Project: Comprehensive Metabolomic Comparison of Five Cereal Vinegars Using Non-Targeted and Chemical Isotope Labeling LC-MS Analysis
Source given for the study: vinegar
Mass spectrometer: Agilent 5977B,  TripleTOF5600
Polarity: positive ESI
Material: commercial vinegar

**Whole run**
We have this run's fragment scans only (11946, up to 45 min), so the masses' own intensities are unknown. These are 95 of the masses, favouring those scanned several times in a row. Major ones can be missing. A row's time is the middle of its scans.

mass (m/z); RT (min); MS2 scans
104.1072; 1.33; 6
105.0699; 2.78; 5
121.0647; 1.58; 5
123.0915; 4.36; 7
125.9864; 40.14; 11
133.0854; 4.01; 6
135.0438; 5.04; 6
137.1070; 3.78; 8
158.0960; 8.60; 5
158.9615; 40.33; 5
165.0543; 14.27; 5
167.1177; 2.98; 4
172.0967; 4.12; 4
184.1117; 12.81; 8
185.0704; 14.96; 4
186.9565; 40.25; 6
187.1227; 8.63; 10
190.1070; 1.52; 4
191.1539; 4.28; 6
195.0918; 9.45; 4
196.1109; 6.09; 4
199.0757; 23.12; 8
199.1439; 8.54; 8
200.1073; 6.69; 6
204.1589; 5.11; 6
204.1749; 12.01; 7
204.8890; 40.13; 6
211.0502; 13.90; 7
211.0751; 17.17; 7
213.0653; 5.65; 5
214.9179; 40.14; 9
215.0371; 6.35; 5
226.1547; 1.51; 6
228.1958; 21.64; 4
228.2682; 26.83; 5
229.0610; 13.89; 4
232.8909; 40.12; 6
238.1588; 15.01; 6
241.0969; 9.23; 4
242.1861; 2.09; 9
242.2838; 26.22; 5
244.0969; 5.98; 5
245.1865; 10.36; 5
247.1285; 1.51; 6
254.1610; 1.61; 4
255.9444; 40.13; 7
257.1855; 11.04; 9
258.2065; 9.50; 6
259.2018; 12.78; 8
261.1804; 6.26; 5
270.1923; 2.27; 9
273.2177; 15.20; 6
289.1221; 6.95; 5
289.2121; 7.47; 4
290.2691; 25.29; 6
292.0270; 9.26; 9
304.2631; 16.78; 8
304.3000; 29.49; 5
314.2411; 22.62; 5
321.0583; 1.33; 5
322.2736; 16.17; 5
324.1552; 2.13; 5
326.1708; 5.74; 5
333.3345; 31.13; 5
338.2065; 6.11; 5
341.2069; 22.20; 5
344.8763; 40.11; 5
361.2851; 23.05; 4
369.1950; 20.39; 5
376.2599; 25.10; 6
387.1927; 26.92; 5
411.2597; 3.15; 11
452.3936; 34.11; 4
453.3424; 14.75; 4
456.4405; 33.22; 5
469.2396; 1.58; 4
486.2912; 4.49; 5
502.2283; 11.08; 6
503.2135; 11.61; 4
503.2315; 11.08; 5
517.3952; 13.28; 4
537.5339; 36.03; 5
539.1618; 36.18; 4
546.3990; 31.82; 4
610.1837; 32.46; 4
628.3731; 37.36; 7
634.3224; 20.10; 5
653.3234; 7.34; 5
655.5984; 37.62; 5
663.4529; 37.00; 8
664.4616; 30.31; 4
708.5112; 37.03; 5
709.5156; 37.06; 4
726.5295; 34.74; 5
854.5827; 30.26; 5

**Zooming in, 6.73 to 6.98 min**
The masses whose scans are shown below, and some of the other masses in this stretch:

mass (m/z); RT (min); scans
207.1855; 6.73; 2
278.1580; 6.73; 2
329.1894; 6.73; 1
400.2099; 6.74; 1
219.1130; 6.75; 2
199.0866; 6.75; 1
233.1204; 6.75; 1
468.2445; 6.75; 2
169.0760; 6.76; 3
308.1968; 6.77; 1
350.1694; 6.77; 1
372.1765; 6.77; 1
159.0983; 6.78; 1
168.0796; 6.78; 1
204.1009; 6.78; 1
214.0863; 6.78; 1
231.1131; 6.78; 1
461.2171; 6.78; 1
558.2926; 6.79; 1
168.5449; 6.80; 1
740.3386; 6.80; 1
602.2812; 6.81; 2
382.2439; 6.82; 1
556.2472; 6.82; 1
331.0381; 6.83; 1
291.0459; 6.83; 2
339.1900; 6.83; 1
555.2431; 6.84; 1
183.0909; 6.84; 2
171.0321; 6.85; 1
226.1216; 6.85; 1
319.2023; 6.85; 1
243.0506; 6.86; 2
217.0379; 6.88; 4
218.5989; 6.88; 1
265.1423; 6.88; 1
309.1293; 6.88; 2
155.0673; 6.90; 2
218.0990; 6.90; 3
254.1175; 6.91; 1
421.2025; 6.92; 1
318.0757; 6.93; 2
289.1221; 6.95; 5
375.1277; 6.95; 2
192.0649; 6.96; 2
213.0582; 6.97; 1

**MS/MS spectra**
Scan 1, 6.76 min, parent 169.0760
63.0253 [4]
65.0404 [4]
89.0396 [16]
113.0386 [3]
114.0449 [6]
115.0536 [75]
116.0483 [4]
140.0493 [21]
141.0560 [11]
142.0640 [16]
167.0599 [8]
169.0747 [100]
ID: Low-mass fragments fit 89.0396 C7H5+. Ranked ion formulas (unconfirmed): C11H9N2+ 0.94. If right, neutral C11H8N2, [M+H]+. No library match.

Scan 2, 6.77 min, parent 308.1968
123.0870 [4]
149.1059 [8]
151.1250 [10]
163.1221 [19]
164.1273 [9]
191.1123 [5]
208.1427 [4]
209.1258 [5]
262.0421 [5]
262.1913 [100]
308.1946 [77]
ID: Neutral losses: CH2O2 to 262.1913. Ranked ion formulas (unconfirmed): C16H26N3O3+ 0.36. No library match.

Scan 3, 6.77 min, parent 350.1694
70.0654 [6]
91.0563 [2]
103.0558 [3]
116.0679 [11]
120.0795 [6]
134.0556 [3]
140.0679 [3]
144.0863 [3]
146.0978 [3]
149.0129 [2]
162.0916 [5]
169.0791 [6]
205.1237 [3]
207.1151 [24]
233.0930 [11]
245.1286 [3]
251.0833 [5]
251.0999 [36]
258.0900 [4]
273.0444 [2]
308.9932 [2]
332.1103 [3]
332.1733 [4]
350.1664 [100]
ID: Low-mass fragments fit 146.0978 C10H12N+, 70.0654 C4H8N+. Often a marker: 70.0654 (proline immonium); isomers are possible. Formula: undetermined. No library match.

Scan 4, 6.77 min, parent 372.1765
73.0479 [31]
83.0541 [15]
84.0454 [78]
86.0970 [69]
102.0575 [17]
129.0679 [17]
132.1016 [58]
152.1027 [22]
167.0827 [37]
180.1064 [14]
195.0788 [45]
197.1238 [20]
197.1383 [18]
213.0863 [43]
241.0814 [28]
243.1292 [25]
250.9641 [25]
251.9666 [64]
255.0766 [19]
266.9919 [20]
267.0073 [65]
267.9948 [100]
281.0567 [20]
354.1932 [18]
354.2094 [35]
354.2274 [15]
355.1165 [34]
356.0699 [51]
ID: The ion is C16H26N3O7+.

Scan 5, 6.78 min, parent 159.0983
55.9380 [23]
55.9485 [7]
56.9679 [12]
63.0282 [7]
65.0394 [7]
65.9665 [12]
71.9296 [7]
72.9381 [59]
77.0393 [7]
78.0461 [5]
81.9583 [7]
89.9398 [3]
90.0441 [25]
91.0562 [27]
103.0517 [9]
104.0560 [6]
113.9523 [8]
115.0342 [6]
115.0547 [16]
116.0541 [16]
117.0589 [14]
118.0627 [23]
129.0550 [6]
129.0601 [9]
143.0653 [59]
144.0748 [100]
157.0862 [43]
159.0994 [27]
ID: Formula: undetermined. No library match.

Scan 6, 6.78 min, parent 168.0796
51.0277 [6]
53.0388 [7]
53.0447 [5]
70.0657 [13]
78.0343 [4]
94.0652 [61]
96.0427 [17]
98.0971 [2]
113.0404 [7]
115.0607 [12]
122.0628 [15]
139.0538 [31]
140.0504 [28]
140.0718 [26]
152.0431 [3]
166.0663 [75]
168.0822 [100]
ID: C12H10N+; most likely C12H9N as [M+H]+. No structure assigned.

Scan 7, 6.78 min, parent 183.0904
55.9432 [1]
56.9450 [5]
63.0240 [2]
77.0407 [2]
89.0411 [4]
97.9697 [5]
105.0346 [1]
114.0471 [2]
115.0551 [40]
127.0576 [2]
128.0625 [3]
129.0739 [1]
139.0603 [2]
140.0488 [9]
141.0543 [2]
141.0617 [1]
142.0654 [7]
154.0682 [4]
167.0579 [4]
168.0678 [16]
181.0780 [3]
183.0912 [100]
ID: C12H11N2+; most likely C12H10N2 as [M+H]+. No structure assigned. This scan alone may not settle the call. Estimated probability 0.90.

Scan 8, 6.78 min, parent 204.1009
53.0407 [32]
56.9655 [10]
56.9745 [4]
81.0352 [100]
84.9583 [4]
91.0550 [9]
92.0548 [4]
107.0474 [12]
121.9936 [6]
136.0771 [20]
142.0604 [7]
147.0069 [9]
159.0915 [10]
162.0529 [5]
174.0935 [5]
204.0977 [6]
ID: Tentative composition C12H14NO2+. Much of the strong signal is not assigned to this ion.

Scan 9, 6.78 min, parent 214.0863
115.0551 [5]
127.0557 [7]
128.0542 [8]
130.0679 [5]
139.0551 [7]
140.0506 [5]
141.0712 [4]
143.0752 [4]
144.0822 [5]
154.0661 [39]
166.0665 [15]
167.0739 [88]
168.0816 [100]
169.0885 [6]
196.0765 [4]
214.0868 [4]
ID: The ion is C13H12NO2+. Estimated probability 1.00.

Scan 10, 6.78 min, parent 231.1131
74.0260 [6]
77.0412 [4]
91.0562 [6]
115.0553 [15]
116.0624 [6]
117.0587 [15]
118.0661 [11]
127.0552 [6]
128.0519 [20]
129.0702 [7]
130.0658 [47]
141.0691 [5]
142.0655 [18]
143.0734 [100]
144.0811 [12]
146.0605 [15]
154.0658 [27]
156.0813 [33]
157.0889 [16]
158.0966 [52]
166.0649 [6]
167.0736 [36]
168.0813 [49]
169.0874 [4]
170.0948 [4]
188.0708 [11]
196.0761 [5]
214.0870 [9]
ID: [M+H]+, C13H14N2O2, CC1NC(C(=O)O)Cc2c1[nH]c1ccccc21, Tetrahydroharman-3-carboxylic acid [level 2]. Class: Harmala alkaloids.

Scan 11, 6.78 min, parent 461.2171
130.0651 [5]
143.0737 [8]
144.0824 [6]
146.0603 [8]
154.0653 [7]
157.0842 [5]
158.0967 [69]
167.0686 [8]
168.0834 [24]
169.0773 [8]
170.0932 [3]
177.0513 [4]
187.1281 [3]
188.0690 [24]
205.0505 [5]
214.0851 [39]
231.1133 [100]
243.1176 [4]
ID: The ion is C26H29N4O4+. Estimated probability 1.00.

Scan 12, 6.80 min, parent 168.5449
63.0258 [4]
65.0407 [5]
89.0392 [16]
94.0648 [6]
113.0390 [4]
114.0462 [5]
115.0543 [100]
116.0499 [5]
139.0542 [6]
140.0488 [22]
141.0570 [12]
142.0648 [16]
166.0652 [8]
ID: Formula: undetermined. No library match.

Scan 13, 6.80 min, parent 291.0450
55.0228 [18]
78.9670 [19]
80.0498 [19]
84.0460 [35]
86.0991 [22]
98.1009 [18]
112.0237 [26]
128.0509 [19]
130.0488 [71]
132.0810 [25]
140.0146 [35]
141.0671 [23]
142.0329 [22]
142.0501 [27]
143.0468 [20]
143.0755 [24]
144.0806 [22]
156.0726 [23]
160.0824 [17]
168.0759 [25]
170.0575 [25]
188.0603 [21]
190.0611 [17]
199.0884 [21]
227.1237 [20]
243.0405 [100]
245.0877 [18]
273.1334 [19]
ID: Low-mass fragments fit 144.0806 C10H10N+, 132.0810 C9H10N+, 128.0509 C9H6N+, 80.0498 C5H6N+. Formula: undetermined. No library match.

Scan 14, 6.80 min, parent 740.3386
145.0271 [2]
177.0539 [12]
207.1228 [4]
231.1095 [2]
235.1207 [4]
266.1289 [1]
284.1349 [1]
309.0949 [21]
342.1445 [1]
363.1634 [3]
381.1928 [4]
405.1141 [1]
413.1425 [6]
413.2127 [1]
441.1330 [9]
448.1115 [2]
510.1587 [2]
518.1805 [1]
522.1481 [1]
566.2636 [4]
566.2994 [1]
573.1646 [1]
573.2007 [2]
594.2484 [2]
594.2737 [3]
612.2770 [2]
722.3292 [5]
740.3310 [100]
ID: Neutral losses: H2O to 722.3292. Ranked ion formulas (unconfirmed): C41H49F3NO8+ 0.83; C38H50N3O12+ 0.15. If right, neutral C41H48F3NO8, [M+H]+. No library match.

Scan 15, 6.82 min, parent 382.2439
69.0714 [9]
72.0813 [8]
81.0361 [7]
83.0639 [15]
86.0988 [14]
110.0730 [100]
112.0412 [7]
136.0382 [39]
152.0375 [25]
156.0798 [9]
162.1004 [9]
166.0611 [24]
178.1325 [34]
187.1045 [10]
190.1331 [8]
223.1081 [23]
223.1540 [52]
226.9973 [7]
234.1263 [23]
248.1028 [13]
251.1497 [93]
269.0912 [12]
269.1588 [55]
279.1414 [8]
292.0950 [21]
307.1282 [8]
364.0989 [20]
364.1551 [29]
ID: Tentative composition C18H32N5O4+. Estimated probability 0.57.
Candidates for C18H31N5O4 [M+H]+, with the chance of each:
  CCC(C)C(N)C(=O)NC(Cc1cnc[nH]1)C(=O)NC(C(=O)O)C(C)CC (0.09)
  CC(C)CC(N)C(=O)NC(Cc1cnc[nH]1)C(=O)NC(CC(C)C)C(=O)O (0.08)
  CCC(C)C(N)C(=O)NC(Cc1cnc[nH]1)C(=O)NC(CC(C)C)C(=O)O (0.08)
  CCC(C)C(NC(=O)C(Cc1cnc[nH]1)NC(=O)C(N)CC(C)C)C(=O)O (0.07)
  CCC(C)C(NC(=O)C(NC(=O)C(N)Cc1cnc[nH]1)C(C)CC)C(=O)O (0.07)
  none of these (0.61)

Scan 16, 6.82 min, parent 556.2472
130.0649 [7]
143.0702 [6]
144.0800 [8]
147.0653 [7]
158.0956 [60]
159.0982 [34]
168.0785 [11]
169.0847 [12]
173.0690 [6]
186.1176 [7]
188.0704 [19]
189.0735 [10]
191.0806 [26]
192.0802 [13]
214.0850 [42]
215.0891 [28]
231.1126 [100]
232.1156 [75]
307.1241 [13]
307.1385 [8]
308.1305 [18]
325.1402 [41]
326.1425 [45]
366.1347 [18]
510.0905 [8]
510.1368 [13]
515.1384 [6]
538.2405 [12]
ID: Neutral losses: H2O to 538.2405. Low-mass fragments fit 130.0649 C9H8N+. Formula: undetermined. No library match.

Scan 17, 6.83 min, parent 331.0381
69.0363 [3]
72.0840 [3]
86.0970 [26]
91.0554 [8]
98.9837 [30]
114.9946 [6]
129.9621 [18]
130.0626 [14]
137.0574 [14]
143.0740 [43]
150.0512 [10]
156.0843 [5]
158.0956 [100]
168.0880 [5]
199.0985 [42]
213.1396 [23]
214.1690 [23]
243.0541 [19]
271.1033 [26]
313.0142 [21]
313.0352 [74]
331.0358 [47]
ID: Low-mass fragments fit 91.0554 C7H7+, 86.0970 C5H12N+. Often a marker: 86.0970 (leucine or isoleucine immonium); isomers are possible. Formula: undetermined. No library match.

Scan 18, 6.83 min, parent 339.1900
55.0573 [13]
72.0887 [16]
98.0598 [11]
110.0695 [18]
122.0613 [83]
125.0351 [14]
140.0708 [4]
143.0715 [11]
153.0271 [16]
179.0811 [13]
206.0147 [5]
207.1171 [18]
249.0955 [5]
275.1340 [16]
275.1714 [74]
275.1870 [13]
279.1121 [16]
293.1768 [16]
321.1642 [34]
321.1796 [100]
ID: Neutral losses: H2O to 321.1796. Low-mass fragments fit 143.0715 C7H11O3+, 122.0613 C7H8NO+. Ranked ion formulas (unconfirmed): C17H27N2O5+ 0.82. If right, neutral C17H26N2O5, [M+H]+. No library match.

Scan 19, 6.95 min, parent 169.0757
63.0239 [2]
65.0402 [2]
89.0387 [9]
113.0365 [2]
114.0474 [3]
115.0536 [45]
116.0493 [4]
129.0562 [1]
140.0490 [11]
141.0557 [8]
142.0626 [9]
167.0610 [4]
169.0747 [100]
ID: Low-mass fragments fit 116.0493 C8H6N+, 89.0387 C7H5+. Ranked ion formulas (unconfirmed): C11H9N2+ 0.96. If right, neutral C11H8N2, [M+H]+. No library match.

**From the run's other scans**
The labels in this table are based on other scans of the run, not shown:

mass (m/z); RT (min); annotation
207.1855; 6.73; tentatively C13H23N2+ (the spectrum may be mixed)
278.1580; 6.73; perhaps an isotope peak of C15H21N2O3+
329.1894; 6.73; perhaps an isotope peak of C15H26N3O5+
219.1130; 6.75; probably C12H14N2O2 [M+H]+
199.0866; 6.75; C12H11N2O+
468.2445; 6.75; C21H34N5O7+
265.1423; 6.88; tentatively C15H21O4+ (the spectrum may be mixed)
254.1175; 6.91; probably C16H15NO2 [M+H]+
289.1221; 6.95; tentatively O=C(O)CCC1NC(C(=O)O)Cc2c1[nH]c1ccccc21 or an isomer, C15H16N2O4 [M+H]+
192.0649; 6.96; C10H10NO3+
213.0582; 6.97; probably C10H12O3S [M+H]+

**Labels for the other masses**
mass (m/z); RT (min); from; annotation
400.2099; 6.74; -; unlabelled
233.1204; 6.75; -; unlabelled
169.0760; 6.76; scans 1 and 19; unlabelled
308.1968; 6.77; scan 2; unlabelled
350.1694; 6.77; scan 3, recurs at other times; unlabelled (perhaps background, or a peak's tail)
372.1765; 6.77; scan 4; probably C16H26N3O7+
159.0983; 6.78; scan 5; unlabelled
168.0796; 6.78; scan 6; probably C12H9N [M+H]+
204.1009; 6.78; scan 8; tentatively C12H14NO2+ (the spectrum may be mixed)
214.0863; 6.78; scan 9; C13H12NO2+
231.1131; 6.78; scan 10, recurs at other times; putatively Tetrahydroharman-3-carboxylic acid, C13H14N2O2 [M+H]+ (perhaps background, or a peak's tail)
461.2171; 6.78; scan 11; C26H29N4O4+
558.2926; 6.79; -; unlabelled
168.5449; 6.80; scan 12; unlabelled
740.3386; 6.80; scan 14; unlabelled
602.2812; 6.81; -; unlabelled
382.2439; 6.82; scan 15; tentatively C18H32N5O4+
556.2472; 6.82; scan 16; unlabelled
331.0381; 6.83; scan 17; unlabelled
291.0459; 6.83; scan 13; unlabelled
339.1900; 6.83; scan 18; unlabelled
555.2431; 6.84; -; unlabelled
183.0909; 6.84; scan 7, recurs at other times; probably C12H10N2 [M+H]+ (perhaps background, or a peak's tail)
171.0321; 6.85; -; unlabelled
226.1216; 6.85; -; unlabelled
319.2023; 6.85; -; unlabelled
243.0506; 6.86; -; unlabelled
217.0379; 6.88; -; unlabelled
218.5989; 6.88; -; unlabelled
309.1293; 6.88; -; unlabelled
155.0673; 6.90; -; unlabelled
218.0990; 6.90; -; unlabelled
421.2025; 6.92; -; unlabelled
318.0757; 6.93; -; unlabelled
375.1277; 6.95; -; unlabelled